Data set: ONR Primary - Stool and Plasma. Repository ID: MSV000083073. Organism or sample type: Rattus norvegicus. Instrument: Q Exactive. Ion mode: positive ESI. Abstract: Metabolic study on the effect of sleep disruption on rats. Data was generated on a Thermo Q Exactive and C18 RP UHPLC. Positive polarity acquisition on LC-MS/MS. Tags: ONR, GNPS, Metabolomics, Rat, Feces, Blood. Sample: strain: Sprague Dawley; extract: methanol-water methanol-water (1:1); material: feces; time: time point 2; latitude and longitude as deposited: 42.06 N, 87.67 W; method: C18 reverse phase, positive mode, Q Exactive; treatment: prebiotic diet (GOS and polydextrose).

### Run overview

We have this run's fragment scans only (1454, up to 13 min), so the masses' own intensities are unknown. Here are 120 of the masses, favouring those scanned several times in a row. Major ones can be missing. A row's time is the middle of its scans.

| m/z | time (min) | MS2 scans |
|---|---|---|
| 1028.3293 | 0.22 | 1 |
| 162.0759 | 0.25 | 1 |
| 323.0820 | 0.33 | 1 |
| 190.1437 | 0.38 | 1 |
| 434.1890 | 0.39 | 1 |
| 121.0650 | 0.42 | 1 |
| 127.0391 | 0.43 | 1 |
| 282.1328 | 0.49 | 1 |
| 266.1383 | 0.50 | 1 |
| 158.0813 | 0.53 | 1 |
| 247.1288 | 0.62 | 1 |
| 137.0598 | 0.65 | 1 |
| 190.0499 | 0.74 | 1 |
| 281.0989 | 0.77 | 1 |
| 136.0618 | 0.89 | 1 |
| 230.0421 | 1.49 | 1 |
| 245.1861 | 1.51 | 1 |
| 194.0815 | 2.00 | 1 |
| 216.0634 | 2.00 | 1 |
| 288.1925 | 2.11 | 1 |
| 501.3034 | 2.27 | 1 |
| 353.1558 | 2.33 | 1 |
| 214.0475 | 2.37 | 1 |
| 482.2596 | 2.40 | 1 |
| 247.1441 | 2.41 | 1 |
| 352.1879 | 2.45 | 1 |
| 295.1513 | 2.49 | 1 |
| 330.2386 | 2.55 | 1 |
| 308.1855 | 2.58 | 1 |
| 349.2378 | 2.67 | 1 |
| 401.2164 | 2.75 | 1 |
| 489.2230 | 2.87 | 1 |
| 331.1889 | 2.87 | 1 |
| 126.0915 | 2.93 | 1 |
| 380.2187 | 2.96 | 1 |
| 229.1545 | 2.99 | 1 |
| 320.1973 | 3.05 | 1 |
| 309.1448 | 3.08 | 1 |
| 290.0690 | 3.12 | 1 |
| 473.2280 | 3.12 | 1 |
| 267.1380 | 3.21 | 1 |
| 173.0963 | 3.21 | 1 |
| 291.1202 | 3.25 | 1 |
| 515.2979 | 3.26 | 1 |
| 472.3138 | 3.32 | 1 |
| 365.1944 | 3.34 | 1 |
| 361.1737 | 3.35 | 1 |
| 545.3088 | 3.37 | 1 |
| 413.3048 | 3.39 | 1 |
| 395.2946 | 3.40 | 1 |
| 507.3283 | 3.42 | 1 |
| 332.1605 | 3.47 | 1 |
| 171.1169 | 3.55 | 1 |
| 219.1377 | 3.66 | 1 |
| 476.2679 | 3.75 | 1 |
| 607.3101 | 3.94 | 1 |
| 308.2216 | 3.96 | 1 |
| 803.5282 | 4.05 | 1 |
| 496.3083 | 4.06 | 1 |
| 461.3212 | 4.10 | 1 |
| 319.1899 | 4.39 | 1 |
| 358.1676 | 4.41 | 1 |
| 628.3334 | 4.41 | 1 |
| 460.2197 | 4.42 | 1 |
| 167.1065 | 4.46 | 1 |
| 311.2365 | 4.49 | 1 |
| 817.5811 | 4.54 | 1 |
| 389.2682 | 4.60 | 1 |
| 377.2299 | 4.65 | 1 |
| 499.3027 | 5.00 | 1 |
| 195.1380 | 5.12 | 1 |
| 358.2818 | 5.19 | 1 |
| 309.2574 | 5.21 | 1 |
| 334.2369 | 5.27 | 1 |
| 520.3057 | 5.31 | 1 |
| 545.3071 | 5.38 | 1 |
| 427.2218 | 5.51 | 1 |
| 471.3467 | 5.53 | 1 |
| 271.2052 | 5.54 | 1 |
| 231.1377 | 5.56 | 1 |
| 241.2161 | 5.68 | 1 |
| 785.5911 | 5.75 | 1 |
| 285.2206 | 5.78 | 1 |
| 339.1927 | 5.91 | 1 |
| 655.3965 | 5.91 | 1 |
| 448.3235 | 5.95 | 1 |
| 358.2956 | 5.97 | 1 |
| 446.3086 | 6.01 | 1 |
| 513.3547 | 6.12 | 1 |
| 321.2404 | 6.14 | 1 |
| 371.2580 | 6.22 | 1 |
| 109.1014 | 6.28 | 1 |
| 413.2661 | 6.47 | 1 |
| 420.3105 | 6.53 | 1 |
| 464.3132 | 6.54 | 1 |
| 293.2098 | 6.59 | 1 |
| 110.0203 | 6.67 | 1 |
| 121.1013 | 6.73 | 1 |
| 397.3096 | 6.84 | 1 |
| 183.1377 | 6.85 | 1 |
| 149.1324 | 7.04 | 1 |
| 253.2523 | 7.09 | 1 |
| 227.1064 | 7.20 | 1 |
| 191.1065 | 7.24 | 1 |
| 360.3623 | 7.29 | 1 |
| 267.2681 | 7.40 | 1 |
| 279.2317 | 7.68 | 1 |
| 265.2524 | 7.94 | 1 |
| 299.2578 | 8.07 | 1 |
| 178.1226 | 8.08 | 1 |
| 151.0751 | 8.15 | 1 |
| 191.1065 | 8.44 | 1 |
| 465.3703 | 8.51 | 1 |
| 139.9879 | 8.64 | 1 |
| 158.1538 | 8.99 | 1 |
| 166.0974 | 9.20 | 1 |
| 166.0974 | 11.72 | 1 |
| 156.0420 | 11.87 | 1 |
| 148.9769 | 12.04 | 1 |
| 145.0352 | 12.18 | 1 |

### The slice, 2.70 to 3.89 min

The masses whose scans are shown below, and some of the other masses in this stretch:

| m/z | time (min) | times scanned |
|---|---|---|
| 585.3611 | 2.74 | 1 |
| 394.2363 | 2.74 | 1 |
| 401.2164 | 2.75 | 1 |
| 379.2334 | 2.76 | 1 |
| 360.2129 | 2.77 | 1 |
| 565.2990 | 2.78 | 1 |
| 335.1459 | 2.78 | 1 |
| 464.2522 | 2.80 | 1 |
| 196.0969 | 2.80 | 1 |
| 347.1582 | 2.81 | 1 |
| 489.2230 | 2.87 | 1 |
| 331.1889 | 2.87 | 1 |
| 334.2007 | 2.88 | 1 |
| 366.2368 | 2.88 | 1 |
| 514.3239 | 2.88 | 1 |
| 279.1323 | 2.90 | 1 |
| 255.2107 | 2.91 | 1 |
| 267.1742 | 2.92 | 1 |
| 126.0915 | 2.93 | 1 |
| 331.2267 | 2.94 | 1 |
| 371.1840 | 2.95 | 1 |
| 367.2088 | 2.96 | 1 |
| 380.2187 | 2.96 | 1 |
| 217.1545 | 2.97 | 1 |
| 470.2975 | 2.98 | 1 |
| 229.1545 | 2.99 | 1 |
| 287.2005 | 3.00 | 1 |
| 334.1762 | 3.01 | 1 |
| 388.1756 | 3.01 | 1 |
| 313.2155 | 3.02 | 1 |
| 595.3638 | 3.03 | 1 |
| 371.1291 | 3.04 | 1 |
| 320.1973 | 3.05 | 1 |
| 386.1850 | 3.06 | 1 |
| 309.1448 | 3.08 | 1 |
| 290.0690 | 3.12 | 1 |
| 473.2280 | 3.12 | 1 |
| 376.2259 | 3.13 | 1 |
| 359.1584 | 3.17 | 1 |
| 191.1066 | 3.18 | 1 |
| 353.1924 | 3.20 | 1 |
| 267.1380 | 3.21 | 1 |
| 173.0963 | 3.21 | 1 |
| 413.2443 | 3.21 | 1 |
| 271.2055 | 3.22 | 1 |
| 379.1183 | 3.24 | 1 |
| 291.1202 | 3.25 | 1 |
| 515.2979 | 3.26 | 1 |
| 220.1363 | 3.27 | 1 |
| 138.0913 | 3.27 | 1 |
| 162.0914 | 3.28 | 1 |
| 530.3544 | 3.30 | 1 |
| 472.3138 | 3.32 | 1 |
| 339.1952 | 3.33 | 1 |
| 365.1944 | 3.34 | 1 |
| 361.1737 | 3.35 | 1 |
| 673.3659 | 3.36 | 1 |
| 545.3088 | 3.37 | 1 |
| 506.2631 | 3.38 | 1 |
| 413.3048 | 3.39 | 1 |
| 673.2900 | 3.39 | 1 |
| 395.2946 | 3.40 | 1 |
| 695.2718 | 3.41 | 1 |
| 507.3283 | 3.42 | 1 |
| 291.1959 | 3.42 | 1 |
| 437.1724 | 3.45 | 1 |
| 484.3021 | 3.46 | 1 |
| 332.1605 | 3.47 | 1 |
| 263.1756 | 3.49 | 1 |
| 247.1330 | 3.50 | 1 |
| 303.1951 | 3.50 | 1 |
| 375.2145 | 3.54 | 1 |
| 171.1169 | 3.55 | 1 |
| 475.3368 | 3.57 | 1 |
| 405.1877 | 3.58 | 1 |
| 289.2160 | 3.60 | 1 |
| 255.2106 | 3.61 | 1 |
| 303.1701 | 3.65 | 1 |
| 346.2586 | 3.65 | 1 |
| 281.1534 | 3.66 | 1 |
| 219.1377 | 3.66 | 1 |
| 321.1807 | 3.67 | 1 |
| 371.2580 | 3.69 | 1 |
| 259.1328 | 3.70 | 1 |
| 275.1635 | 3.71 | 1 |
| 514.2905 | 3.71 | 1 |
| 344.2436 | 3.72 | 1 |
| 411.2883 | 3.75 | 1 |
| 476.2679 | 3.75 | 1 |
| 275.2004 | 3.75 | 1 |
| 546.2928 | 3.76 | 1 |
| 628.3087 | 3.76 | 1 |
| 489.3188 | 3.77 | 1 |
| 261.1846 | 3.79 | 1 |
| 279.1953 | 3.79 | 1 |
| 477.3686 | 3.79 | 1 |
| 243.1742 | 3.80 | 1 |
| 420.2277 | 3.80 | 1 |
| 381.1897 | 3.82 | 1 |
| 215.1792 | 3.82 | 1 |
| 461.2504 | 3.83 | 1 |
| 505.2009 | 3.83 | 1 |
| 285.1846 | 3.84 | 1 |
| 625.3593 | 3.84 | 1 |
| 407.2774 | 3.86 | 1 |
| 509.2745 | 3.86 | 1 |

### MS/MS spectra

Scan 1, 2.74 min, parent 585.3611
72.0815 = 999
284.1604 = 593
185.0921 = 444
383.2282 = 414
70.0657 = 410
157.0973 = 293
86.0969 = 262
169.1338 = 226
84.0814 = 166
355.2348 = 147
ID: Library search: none. Formula: undetermined. By mass alone: 169.1338 C9H17N2O+, 157.0973 C7H13N2O2+, 86.0969 C5H12N+, 84.0814 C5H10N+, 70.0657 C4H8N+.

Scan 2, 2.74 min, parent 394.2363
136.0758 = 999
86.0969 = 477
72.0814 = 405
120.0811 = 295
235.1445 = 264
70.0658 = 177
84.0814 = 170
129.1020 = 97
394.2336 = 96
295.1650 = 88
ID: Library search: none. Formula: undetermined. By mass alone: 136.0758 C8H10NO+, 129.1020 C6H13N2O+, 120.0811 C8H10N+, 86.0969 C5H12N+, 84.0814 C5H10N+, 72.0814 C4H10N+, 70.0658 C4H8N+.

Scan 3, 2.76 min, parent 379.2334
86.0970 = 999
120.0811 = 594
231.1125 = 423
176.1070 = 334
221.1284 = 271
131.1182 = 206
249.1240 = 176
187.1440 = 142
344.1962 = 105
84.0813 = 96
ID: C19H31N4O4+; most likely C19H30N4O4 as [M+H]+. No structure assigned. Confidence 0.84.
Annotated peaks:
- 84.0813 C5H10N+
- 86.0970 C5H12N+
- 120.0811 C8H10N+
- 131.1182 C6H15N2O+
- 176.1070 C11H14NO+
- 187.1440 C9H19N2O2+ (loss of C10H12N2O2)
- 221.1284 C12H17N2O2+ (loss of C7H14N2O2)
- 231.1125 C13H15N2O2+ (loss of C6H16N2O2)
- 249.1240 C13H17N2O3+ (loss of C6H14N2O)
- 344.1962 C19H26N3O3+ (loss of H2O + NH3)
Chance of each structure for C19H30N4O4 [M+H]+:
- CCC(C)C(NC(=O)C(NC(=O)C(N)Cc1ccccc1)C(C)O)C(N)=O (in silico) 0.09
- CC(C)CC(N)C(=O)NC(C(=O)NC(Cc1ccccc1)C(N)=O)C(C)O (in silico) 0.03
- not listed 0.88

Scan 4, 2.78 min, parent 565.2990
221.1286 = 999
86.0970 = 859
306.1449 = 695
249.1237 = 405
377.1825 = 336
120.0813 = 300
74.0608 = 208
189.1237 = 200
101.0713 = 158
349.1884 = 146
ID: C26H41N6O8+; most likely C26H40N6O8 as [M+H]+. No structure assigned. Confidence 0.93. Likely class: Polypeptides.
Annotated peaks:
- 74.0608 C3H8NO+
- 86.0970 C5H12N+
- 101.0713 C4H9N2O+
- 120.0813 C8H10N+
- 189.1237 C8H17N2O3+
- 221.1286 C12H17N2O2+
- 249.1237 C13H17N2O3+
- 306.1449 C15H20N3O4+
- 349.1884 C17H25N4O4+
- 377.1825 C18H25N4O5+ (loss of C8H16N2O3)

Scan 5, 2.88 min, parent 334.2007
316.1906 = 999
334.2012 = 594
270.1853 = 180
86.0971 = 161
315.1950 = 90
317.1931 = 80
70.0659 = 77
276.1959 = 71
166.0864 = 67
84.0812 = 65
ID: C19H28NO4+; most likely C19H27NO4 as [M+H]+. No structure assigned. Confidence 0.82.
Annotated peaks:
- 70.0659 C4H8N+
- 84.0812 C5H10N+
- 86.0971 C5H12N+
- 166.0864 C9H12NO2+ (loss of C10H16O2)
- 270.1853 C18H24NO+ (loss of CH2O2 + H2O)
- 276.1959 C17H26NO2+ (loss of C2H2O2)
- 316.1906 C19H26NO3+ (loss of H2O)
- 334.2012 precursor

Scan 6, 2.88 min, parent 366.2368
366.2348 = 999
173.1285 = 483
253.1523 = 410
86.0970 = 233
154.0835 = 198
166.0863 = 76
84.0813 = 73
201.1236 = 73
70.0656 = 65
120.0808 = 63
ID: C17H33N3NaO4+; most likely C17H33N3O4 as [M+Na]+. No structure assigned. Confidence 0.93.
Annotated peaks:
- 70.0656 C4H8N+
- 84.0813 C5H10N+
- 86.0970 C5H12N+
- 120.0808 C8H10N+
- 154.0835 C6H13NNaO2+
- 166.0863 C9H12NO2+
- 173.1285 C8H17N2O2+ (loss of C9H16NNaO2)
- 201.1236 C9H17N2O3+ (loss of C8H16NNaO)
- 253.1523 C11H22N2NaO3+ (loss of C6H11NO)
- 366.2348 precursor

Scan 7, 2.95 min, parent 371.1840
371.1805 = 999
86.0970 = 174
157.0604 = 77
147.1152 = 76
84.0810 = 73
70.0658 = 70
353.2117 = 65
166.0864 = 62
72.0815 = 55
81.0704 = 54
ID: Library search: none. Formula: undetermined. By mass alone: 86.0970 C5H12N+, 84.0810 C5H10N+, 81.0704 C6H9+, 70.0658 C4H8N+.

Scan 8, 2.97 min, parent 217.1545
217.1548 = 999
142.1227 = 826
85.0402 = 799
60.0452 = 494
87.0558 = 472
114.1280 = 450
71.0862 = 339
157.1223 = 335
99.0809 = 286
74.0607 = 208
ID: C10H21N2O3+; most likely C10H20N2O3 as [M+H]+. No structure assigned. Confidence 0.89.
Annotated peaks:
- 60.0452 C2H6NO+ (loss of C8H15NO2)
- 71.0862 C5H11+ (loss of C5H10N2O3)
- 74.0607 C3H8NO+ (loss of C7H13NO2)
- 85.0402 C3H5N2O+ (loss of C7H16O2)
- 87.0558 C3H7N2O+ (loss of C7H14O2)
- 99.0809 C6H11O+ (loss of C4H10N2O2)
- 114.1280 C7H16N+ (loss of C3H5NO3)
- 142.1227 C8H16NO+ (loss of C2H5NO2)
- 157.1223 C9H17O2+ (loss of CH4N2O)
- 217.1548 precursor

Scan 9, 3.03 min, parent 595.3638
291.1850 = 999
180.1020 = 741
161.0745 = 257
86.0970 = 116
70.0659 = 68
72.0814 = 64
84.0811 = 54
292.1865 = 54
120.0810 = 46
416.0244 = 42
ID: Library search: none. Formula: undetermined. By mass alone: 86.0970 C5H12N+, 84.0811 C5H10N+, 72.0814 C4H10N+.

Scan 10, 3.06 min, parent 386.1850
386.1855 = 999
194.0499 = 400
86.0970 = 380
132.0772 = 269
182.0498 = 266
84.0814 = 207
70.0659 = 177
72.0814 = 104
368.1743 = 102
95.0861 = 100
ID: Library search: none. Formula: undetermined. Neutral losses: H2O to 368.1743. By mass alone: 95.0861 C7H11+, 86.0970 C5H12N+, 84.0814 C5H10N+, 72.0814 C4H10N+.

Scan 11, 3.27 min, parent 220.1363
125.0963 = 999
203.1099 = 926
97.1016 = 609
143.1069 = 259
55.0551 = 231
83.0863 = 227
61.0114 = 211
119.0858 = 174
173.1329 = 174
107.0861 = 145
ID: Tentative composition C10H22NO2S+. Confidence 0.70.
Annotated peaks:
- 55.0551 C4H7+ (loss of C6H15NO2S)
- 61.0114 C2H5S+ (loss of C8H17NO2)
- 83.0863 C6H11+ (loss of C4H11NO2S)
- 97.1016 C7H13+ (loss of C3H9NO2S)
- 107.0861 C8H11+
- 119.0858 C9H11+
- 125.0963 C8H13O+
- 143.1069 C8H15O2+ (loss of C2H7NS)
- 203.1099 C10H19O2S+ (loss of NH3)

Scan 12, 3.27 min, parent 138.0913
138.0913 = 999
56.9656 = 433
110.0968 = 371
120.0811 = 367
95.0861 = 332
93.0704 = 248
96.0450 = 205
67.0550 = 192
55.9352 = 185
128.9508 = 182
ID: Composition C8H12NO+; not identified further. Confidence 1.00.
Annotated peaks:
- 67.0550 C5H7+ (loss of C3H5NO)
- 93.0704 C7H9+ (loss of CH3NO)
- 95.0861 C7H11+ (loss of HNCO)
- 96.0450 C5H6NO+ (loss of C3H6)
- 110.0968 C7H12N+ (loss of CO)
- 120.0811 C8H10N+ (loss of H2O)
- 138.0913 precursor

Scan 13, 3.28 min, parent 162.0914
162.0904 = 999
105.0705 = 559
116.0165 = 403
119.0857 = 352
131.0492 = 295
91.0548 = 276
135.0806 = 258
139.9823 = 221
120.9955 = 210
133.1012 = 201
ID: C10H12NO+; most likely C10H11NO as [M+H]+. No structure assigned. Confidence 0.90.
Annotated peaks:
- 91.0548 C7H7+ (loss of C3H5NO)
- 105.0705 C8H9+ (loss of C2H3NO)
- 119.0857 C9H11+ (loss of HNCO)
- 131.0492 C9H7O+ (loss of CH5N)
- 135.0806 C9H11O+ (loss of HCN)
- 162.0904 precursor
Chance of each structure for C10H11NO [M+H]+:
- 5-methyl-3,4-dihydroisoquinolin-1(2H)-one, Cc1cccc2c1CCNC2=O 0.34
- 3,6,7,8-tetrahydro-2H-furo[2,3-e]isoindole, c1cc2c(c3c1CNC3)OCC2 0.03
- not listed 0.63

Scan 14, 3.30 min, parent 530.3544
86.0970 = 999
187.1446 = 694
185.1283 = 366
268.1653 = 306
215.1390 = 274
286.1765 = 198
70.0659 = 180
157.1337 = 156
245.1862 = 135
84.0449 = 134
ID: Tentative composition C25H48N5O7+. Confidence 0.61.
Annotated peaks:
- 70.0659 C4H8N+
- 84.0449 C4H6NO+
- 86.0970 C5H12N+
- 157.1337 C8H17N2O+
- 185.1283 C9H17N2O2+
- 187.1446 C9H19N2O2+
- 215.1390 C10H19N2O3+
- 245.1862 C12H25N2O3+
- 268.1653 C13H22N3O3+
- 286.1765 C13H24N3O4+
Chance of each structure for C25H47N5O7 [M+H]+:
- CCC(C)C(NC(=O)C(NC(=O)C(C)NC(=O)C(CC(C)C)NC(=O)C(N)CC(C)C)C(C)O)C(=O)O 0.06
- CCC(C)C(NC(=O)C(N)C(C)O)C(=O)NC(C(=O)NC(C(=O)NC(C)C(=O)O)C(C)CC)C(C)CC (in silico) 0.04
- CC(C)CC(N)C(=O)NC(C(=O)NC(C)C(=O)NC(CC(C)C)C(=O)NC(CC(C)C)C(=O)O)C(C)O 0.04
- not listed 0.86

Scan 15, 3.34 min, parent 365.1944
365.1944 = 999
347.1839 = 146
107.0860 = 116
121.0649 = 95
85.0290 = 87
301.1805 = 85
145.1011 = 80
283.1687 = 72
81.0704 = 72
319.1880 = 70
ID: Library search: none. Formula candidates: C15H30ClN4O4+ 0.12; C19H26N4NaO2+ 0.09. Neutral losses: H2O to 347.1839. By mass alone: 145.1011 C11H13+, 121.0649 C8H9O+, 107.0860 C8H11+, 85.0290 C4H5O2+, 81.0704 C6H9+.

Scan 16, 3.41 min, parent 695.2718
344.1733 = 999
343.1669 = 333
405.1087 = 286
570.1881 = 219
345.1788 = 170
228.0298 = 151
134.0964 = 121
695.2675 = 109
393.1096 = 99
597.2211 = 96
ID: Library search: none. Formula: undetermined. By mass alone: 134.0964 C9H12N+.

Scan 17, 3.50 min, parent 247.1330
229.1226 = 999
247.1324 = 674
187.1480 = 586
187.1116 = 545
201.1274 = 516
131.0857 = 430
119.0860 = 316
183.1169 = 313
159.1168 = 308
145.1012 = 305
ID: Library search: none. Formula: undetermined. Neutral losses: H2O to 229.1226, CH2O2 to 201.1274, C2H4O2 to 187.1116, CH2O2 + H2O to 183.1169. By mass alone: 159.1168 C12H15+, 145.1012 C11H13+, 131.0857 C10H11+, 119.0860 C9H11+.

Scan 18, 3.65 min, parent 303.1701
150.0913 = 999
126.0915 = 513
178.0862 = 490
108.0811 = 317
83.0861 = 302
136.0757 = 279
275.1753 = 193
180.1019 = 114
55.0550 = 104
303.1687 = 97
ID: Composition C17H23N2O3+; not identified further. Confidence 0.99.
Annotated peaks:
- 55.0550 C4H7+
- 83.0861 C6H11+
- 108.0811 C7H10N+ (loss of C10H13NO3)
- 126.0915 C7H12NO+ (loss of C10H11NO2)
- 136.0757 C8H10NO+ (loss of C9H13NO2)
- 150.0913 C9H12NO+ (loss of C8H11NO2)
- 178.0862 C10H12NO2+ (loss of C7H11NO)
- 180.1019 C10H14NO2+ (loss of C7H9NO)
- 275.1753 C16H23N2O2+ (loss of CO)
- 303.1687 precursor

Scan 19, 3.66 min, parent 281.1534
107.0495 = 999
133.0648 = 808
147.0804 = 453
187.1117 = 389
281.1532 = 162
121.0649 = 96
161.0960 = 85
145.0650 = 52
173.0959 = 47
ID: Composition C19H21O2+; not identified further. Confidence 0.98.
Annotated peaks:
- 107.0495 C7H7O+ (loss of C12H14O)
- 121.0649 C8H9O+ (loss of C11H12O)
- 133.0648 C9H9O+ (loss of C10H12O)
- 145.0650 C10H9O+ (loss of C9H12O)
- 147.0804 C10H11O+ (loss of C9H10O)
- 161.0960 C11H13O+ (loss of C8H8O)
- 173.0959 C12H13O+ (loss of C7H8O)
- 187.1117 C13H15O+ (loss of C6H6O)
- 281.1532 precursor

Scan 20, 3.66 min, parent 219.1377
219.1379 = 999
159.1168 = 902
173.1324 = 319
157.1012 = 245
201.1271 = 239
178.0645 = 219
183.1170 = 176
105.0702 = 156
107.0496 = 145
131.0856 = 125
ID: Composition C14H19O2+; not identified further. Confidence 1.00.
Annotated peaks:
- 105.0702 C8H9+ (loss of C6H10O2)
- 107.0496 C7H7O+ (loss of C7H12O)
- 131.0856 C10H11+ (loss of C4H8O2)
- 157.1012 C12H13+ (loss of C2H6O2)
- 159.1168 C12H15+ (loss of C2H4O2)
- 173.1324 C13H17+ (loss of CH2O2)
- 183.1170 C14H15+ (loss of 2 H2O)
- 201.1271 C14H17O+ (loss of H2O)
- 219.1379 precursor

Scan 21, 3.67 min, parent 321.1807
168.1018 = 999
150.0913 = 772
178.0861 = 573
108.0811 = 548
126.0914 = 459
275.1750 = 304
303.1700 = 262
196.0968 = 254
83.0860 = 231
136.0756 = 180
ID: C17H25N2O4+; most likely C17H24N2O4 as [M+H]+. No structure assigned. Confidence 0.92.
Annotated peaks:
- 83.0860 C6H11+
- 108.0811 C7H10N+
- 126.0914 C7H12NO+ (loss of C10H13NO3)
- 136.0756 C8H10NO+ (loss of C9H15NO3)
- 150.0913 C9H12NO+ (loss of C8H13NO3)
- 168.1018 C9H14NO2+ (loss of C8H11NO2)
- 178.0861 C10H12NO2+ (loss of C7H13NO2)
- 196.0968 C10H14NO3+ (loss of C7H11NO)
- 275.1750 C16H23N2O2+ (loss of CH2O2)
- 303.1700 C17H23N2O3+ (loss of H2O)

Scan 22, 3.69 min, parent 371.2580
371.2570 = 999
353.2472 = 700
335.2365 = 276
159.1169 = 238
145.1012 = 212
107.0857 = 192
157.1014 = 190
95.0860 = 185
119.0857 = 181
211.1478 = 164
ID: Composition C24H35O3+; not identified further. Confidence 1.00. Likely class: Steroids and steroid derivatives.
Annotated peaks:
- 95.0860 C7H11+
- 107.0857 C8H11+
- 119.0857 C9H11+
- 145.1012 C11H13+
- 157.1014 C12H13+
- 159.1169 C12H15+
- 211.1478 C16H19+ (loss of C8H16O3)
- 335.2365 C24H31O+ (loss of 2 H2O)
- 353.2472 C24H33O2+ (loss of H2O)
- 371.2570 precursor

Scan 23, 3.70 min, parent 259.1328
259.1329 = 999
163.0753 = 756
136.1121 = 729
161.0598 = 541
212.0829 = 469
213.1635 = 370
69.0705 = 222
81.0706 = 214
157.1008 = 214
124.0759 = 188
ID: Composition C16H19O3+; not identified further. Confidence 1.00.
Annotated peaks:
- 69.0705 C5H9+ (loss of C11H10O3)
- 81.0706 C6H9+ (loss of C10H10O3)
- 157.1008 C12H13+ (loss of C4H6O3)
- 161.0598 C10H9O2+ (loss of C6H10O)
- 163.0753 C10H11O2+ (loss of C6H8O)
- 212.0829 C14H12O2+•
- 259.1329 precursor

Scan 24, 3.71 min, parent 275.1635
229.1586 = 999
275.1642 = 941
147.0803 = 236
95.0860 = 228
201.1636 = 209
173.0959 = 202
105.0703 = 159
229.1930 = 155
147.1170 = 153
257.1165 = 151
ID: C17H23O3+; most likely C17H22O3 as [M+H]+. No structure assigned. Confidence 0.82.
Annotated peaks:
- 95.0860 C7H11+ (loss of C10H12O3)
- 105.0703 C8H9+ (loss of C9H14O3)
- 147.0803 C10H11O+ (loss of C7H12O2)
- 147.1170 C11H15+ (loss of C6H8O3)
- 173.0959 C12H13O+ (loss of C5H10O2)
- 201.1636 C15H21+ (loss of C2H2O3)
- 229.1586 C16H21O+ (loss of CH2O2)
- 275.1642 precursor
Chance of each structure for C17H22O3 [M+H]+:
- Podocarpic acid, CC1(C(=O)O)CCCC2(C)c3cc(O)ccc3CCC12 0.40
- CC12CCCC3(OC1=O)C2CC=C1CC(=O)CCC13C 0.04
- not listed 0.56

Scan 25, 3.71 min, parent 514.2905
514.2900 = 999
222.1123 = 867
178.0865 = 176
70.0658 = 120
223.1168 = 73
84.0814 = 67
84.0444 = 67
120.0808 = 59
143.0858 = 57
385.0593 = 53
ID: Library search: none. Formula candidates: C28H40N3O6+ 0.50. If C28H40N3O6+: fragments: 222.1123 C12H16NO3+, 178.0865 C10H12NO2+, 143.0858 C11H11+, 120.0808 C8H10N+, 84.0814 C5H10N+, 84.0444 C4H6NO+, 70.0658 C4H8N+.

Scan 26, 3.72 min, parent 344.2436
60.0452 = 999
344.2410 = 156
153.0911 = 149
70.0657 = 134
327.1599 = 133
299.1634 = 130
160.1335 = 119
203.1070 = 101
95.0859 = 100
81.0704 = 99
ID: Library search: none. Formula: undetermined. By mass alone: 160.1335 C8H18NO2+, 95.0859 C7H11+, 81.0704 C6H9+, 70.0657 C4H8N+.

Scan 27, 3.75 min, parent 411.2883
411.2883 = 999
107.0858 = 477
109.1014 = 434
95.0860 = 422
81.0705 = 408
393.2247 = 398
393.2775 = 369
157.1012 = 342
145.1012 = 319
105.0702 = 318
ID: Tentative composition C27H39O3+. Confidence 0.84.
Annotated peaks:
- 81.0705 C6H9+
- 95.0860 C7H11+
- 105.0702 C8H9+
- 107.0858 C8H11+
- 109.1014 C8H13+
- 145.1012 C11H13+
- 157.1012 C12H13+
- 411.2883 precursor

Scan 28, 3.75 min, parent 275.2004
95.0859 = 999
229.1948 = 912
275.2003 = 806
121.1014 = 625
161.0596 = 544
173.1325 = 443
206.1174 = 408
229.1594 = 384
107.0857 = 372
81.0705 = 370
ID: Composition C18H27O2+; not identified further. Confidence 1.00.
Annotated peaks:
- 81.0705 C6H9+ (loss of C12H18O2)
- 95.0859 C7H11+ (loss of C11H16O2)
- 107.0857 C8H11+ (loss of C10H16O2)
- 161.0596 C10H9O2+ (loss of C8H18)
- 173.1325 C13H17+ (loss of C5H10O2)
- 229.1594 C16H21O+ (loss of C2H6O)
- 229.1948 C17H25+ (loss of CH2O2)
- 275.2003 precursor

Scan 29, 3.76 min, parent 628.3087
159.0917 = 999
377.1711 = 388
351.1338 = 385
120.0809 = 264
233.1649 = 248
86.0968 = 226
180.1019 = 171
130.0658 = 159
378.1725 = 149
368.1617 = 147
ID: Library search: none. Formula: undetermined. By mass alone: 159.0917 C10H11N2+, 130.0658 C9H8N+, 120.0809 C8H10N+, 86.0968 C5H12N+.

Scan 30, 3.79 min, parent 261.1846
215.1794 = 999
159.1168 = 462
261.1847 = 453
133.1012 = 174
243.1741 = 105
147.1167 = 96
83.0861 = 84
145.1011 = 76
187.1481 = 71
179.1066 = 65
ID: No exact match. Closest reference: (5xi,9xi,13alpha)-Pimara-7,15-dien-18-oic acid, C=CC1(C)CCC2C(=CCC3C(C)(C(=O)O)CCCC23C)C1 ([M+H]+ 303.2319), shifted by -42.0470 (-C3H6). 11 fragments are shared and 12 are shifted. So [M+H]+ of C17H24O2. Treat the relationship as a lead only.
Annotated peaks:
- 83.0861 C6H11+ (loss of C11H14O2)
- 133.1012 C10H13+ (loss of C7H12O2)
- 145.1011 C11H13+ (loss of C6H12O2)
- 147.1167 C11H15+ (loss of C6H10O2)
- 159.1168 C12H15+ (loss of C5H10O2)
- 179.1066 C11H15O2+ (loss of C6H10)
- 187.1481 C14H19+ (loss of C3H6O2)
- 215.1794 C16H23+ (loss of CH2O2)
- 243.1741 C17H23O+ (loss of H2O)
- 261.1847 precursor

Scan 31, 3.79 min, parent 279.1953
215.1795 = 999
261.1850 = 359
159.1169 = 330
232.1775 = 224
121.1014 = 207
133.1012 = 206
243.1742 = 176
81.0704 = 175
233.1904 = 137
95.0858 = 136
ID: C17H27O3+; most likely C17H26O3 as [M+H]+. No structure assigned. Confidence 0.75.
Annotated peaks:
- 81.0704 C6H9+ (loss of C11H18O3)
- 95.0858 C7H11+ (loss of C10H16O3)
- 133.1012 C10H13+ (loss of C7H14O3)
- 159.1169 C12H15+ (loss of C5H12O3)
- 215.1795 C16H23+ (loss of CH2O2 + H2O)
- 233.1904 C16H25O+ (loss of CH2O2)
- 243.1742 C17H23O+ (loss of 2 H2O)
- 261.1850 C17H25O2+ (loss of H2O)

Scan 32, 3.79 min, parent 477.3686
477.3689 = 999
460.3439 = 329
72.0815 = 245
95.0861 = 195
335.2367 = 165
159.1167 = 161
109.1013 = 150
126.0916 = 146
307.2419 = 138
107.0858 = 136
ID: C28H49N2O4+; most likely C28H48N2O4 as [M+H]+. No structure assigned. Confidence 0.75.
Annotated peaks:
- 72.0815 C4H10N+
- 95.0861 C7H11+
- 107.0858 C8H11+
- 109.1013 C8H13+
- 126.0916 C7H12NO+
- 159.1167 C12H15+
- 460.3439 C28H46NO4+ (loss of NH3)
- 477.3689 precursor

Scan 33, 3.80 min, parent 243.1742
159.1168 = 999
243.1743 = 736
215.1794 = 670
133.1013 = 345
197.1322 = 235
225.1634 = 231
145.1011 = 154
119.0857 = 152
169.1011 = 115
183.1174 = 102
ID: Comes out with scan 30, and the two masses fit one molecule, C17H24O2, as [M+H]+ there and [M+H-H2O]+ here. So this ion is probably C17H23O+.
Annotated peaks:
- 119.0857 C9H11+ (loss of C8H12O)
- 133.1013 C10H13+ (loss of C7H10O)
- 145.1011 C11H13+ (loss of C6H10O)
- 159.1168 C12H15+ (loss of C5H8O)
- 169.1011 C13H13+ (loss of C4H10O)
- 183.1174 C14H15+ (loss of C3H8O)
- 197.1322 C15H17+ (loss of C2H6O)
- 215.1794 C16H23+ (loss of CO)
- 225.1634 C17H21+ (loss of H2O)
- 243.1743 precursor

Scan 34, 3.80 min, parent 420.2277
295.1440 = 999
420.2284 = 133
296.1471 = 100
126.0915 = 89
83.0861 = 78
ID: C25H30N3O3+; most likely C25H29N3O3 as [M+H]+. No structure assigned. Confidence 0.70.
Annotated peaks:
- 83.0861 C6H11+
- 126.0915 C7H12NO+
- 295.1440 C18H19N2O2+ (loss of C7H11NO)
- 420.2284 precursor

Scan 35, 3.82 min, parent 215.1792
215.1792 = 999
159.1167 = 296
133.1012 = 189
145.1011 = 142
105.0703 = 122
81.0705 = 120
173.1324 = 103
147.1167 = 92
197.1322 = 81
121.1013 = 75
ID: Composition C16H23+; not identified further. Confidence 1.00.
Annotated peaks:
- 81.0705 C6H9+ (loss of C10H14)
- 105.0703 C8H9+ (loss of C8H14)
- 133.1012 C10H13+ (loss of C6H10)
- 145.1011 C11H13+ (loss of C5H10)
- 147.1167 C11H15+ (loss of C5H8)
- 159.1167 C12H15+ (loss of C4H8)
- 173.1324 C13H17+ (loss of C3H6)
- 215.1792 precursor

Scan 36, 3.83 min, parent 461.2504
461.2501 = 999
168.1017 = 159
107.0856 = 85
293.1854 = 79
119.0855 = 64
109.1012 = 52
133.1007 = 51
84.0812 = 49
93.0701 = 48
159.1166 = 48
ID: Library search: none. Formula: undetermined. By mass alone: 159.1166 C12H15+, 119.0855 C9H11+, 109.1012 C8H13+, 107.0856 C8H11+, 93.0701 C7H9+, 84.0812 C5H10N+.

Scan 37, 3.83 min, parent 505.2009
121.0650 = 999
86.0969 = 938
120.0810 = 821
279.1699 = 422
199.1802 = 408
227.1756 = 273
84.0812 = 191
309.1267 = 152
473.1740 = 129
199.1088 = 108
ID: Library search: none. Formula: undetermined. By mass alone: 121.0650 C8H9O+, 120.0810 C8H10N+, 86.0969 C5H12N+, 84.0812 C5H10N+.

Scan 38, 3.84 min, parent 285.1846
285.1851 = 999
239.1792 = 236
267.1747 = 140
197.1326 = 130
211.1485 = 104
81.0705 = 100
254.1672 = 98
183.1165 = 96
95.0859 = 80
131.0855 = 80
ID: Composition C19H25O2+; not identified further. Confidence 1.00.
Annotated peaks:
- 81.0705 C6H9+
- 95.0859 C7H11+ (loss of C12H14O2)
- 131.0855 C10H11+ (loss of C9H14O2)
- 183.1165 C14H15+ (loss of C5H10O2)
- 197.1326 C15H17+ (loss of C4H8O2)
- 211.1485 C16H19+ (loss of C3H6O2)
- 239.1792 C18H23+ (loss of CH2O2)
- 254.1672 C18H22O+•
- 267.1747 C19H23O+ (loss of H2O)
- 285.1851 precursor

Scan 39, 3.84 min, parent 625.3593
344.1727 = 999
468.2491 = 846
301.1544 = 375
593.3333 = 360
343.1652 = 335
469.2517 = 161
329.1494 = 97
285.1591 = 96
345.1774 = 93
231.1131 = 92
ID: C34H49N4O7+; most likely C34H48N4O7 as [M+H]+. No structure assigned. Confidence 0.98. Likely class: Tetrapyrroles and derivatives.
Annotated peaks:
- 231.1131 C13H15N2O2+
- 301.1544 C17H21N2O3+
- 329.1494 C18H21N2O4+
- 343.1652 C19H23N2O4+
- 344.1727 C19H24N2O4+•
- 468.2491 C26H34N3O5+ (loss of C8H15NO2)
- 593.3333 C33H45N4O6+ (loss of CH4O)

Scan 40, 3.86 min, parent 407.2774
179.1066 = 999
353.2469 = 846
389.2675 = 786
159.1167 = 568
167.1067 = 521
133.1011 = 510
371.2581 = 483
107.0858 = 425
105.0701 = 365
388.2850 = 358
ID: C24H39O5+; most likely C24H38O5 as [M+H]+. No structure assigned. Confidence 0.98. Likely class: Steroids and steroid derivatives.
Annotated peaks:
- 105.0701 C8H9+
- 107.0858 C8H11+
- 133.1011 C10H13+
- 159.1167 C12H15+
- 167.1067 C10H15O2+
- 179.1066 C11H15O2+
- 353.2469 C24H33O2+ (loss of 3 H2O)
- 371.2581 C24H35O3+ (loss of 2 H2O)

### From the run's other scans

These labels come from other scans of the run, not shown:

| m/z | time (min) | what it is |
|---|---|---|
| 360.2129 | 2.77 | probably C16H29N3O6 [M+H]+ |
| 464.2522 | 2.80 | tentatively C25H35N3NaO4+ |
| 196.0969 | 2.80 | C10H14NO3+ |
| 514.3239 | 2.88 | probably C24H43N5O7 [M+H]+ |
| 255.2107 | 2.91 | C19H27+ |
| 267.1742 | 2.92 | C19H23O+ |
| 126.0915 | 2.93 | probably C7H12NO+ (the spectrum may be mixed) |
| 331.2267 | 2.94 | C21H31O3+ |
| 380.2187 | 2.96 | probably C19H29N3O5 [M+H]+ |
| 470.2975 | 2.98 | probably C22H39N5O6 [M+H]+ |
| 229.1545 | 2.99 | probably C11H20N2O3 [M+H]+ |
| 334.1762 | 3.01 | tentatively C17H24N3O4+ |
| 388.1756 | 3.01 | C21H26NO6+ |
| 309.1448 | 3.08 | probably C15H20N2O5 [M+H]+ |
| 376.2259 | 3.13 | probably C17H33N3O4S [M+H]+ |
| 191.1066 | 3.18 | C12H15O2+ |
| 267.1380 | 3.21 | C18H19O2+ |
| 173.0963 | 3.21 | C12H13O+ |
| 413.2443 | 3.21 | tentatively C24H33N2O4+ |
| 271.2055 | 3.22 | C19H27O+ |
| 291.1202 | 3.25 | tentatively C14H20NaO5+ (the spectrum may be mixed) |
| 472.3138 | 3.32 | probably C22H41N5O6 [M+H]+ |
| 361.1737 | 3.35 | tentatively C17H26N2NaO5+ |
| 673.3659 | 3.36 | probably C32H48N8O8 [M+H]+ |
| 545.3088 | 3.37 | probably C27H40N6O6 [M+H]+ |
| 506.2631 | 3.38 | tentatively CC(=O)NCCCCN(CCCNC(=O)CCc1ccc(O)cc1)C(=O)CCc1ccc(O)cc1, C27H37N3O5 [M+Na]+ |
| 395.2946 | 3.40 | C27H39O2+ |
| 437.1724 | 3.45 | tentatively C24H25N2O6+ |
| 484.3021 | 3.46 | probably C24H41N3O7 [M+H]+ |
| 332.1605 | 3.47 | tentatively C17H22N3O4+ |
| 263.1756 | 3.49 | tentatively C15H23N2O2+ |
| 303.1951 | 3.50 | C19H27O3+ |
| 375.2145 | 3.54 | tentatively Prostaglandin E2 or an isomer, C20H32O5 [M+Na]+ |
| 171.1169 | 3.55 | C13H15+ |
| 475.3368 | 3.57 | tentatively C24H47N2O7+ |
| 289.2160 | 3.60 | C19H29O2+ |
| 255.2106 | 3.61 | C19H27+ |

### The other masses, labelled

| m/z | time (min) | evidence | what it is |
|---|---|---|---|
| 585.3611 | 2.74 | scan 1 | unknown |
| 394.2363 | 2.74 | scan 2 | unknown |
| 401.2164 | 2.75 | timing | probably [M+Na]+ of the molecule that gives 379.2334 (C19H30N4O4) |
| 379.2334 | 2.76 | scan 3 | probably C19H30N4O4 [M+H]+ |
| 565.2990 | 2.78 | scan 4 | probably C26H40N6O8 [M+H]+ |
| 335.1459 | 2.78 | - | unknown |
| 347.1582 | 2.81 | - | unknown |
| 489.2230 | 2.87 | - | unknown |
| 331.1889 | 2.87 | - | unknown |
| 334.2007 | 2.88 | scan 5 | probably C19H27NO4 [M+H]+ |
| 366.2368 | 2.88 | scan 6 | probably C17H33N3O4 [M+Na]+ |
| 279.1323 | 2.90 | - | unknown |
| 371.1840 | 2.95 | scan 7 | unknown |
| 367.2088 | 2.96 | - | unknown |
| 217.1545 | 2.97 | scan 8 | probably C10H20N2O3 [M+H]+ |
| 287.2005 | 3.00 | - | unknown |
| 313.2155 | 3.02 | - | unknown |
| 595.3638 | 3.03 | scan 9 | unknown |
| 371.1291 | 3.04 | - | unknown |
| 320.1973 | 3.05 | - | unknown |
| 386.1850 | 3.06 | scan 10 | unknown |
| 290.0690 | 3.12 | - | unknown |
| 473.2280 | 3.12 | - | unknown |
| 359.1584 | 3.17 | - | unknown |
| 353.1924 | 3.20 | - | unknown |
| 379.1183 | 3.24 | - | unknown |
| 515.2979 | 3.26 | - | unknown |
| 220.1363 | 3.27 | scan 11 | tentatively C10H22NO2S+ |
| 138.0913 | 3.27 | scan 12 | C8H12NO+ |
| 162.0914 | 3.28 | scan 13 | probably C10H11NO [M+H]+ |
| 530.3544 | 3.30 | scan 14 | tentatively C25H48N5O7+ |
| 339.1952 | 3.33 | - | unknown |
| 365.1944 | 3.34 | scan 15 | unknown |
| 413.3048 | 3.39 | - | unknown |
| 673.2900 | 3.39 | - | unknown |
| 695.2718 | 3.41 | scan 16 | unknown |
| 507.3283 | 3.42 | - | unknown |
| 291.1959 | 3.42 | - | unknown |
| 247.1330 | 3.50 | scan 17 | unknown |
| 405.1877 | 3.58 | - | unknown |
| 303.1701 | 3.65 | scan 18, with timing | probably [M+H-H2O]+ of the molecule that gives 321.1807 (C17H24N2O4) |
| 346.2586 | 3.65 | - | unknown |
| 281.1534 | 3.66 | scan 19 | C19H21O2+ |
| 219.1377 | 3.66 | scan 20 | C14H19O2+ |
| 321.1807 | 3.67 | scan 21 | probably C17H24N2O4 [M+H]+ |
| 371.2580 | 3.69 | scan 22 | C24H35O3+ |
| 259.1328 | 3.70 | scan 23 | C16H19O3+ |
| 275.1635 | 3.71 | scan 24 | probably C17H22O3 [M+H]+ |
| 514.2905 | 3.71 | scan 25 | unknown |
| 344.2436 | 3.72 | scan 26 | unknown |
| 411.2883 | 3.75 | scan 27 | tentatively C27H39O3+ |
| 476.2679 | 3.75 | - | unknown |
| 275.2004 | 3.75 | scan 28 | C18H27O2+ |
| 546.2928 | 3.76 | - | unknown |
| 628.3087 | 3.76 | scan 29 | unknown |
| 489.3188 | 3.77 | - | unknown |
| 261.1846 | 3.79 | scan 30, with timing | probably [M+H-H2O]+ of the molecule that gives 279.1953 (C17H26O3) |
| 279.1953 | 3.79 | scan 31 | probably C17H26O3 [M+H]+ |
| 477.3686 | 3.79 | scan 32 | probably C28H48N2O4 [M+H]+ |
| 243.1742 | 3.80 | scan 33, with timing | probably [M+H-2H2O]+ of the molecule that gives 279.1953 (C17H26O3) |
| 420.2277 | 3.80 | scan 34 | probably C25H29N3O3 [M+H]+ |
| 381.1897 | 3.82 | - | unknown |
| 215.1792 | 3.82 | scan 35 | C16H23+ |
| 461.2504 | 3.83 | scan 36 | unknown |
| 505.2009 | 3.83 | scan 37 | unknown |
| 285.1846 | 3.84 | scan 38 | C19H25O2+ |
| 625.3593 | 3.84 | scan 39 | probably C34H48N4O7 [M+H]+ |
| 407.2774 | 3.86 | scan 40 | probably C24H38O5 [M+H]+ |
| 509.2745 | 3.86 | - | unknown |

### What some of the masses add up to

- At 2.76 min, 2 masses probably come from one molecule, C19H30N4O4: 379.2334 [M+H]+ and 401.2164 [M+Na]+.
- At 3.67 min, 2 masses probably come from one molecule, C17H24N2O4: 321.1807 [M+H]+ and 303.1701 [M+H-H2O]+.
- At 3.79 min, 3 masses probably come from one molecule, C17H26O3: 279.1953 [M+H]+, 261.1846 [M+H-H2O]+ and 243.1742 [M+H-2H2O]+.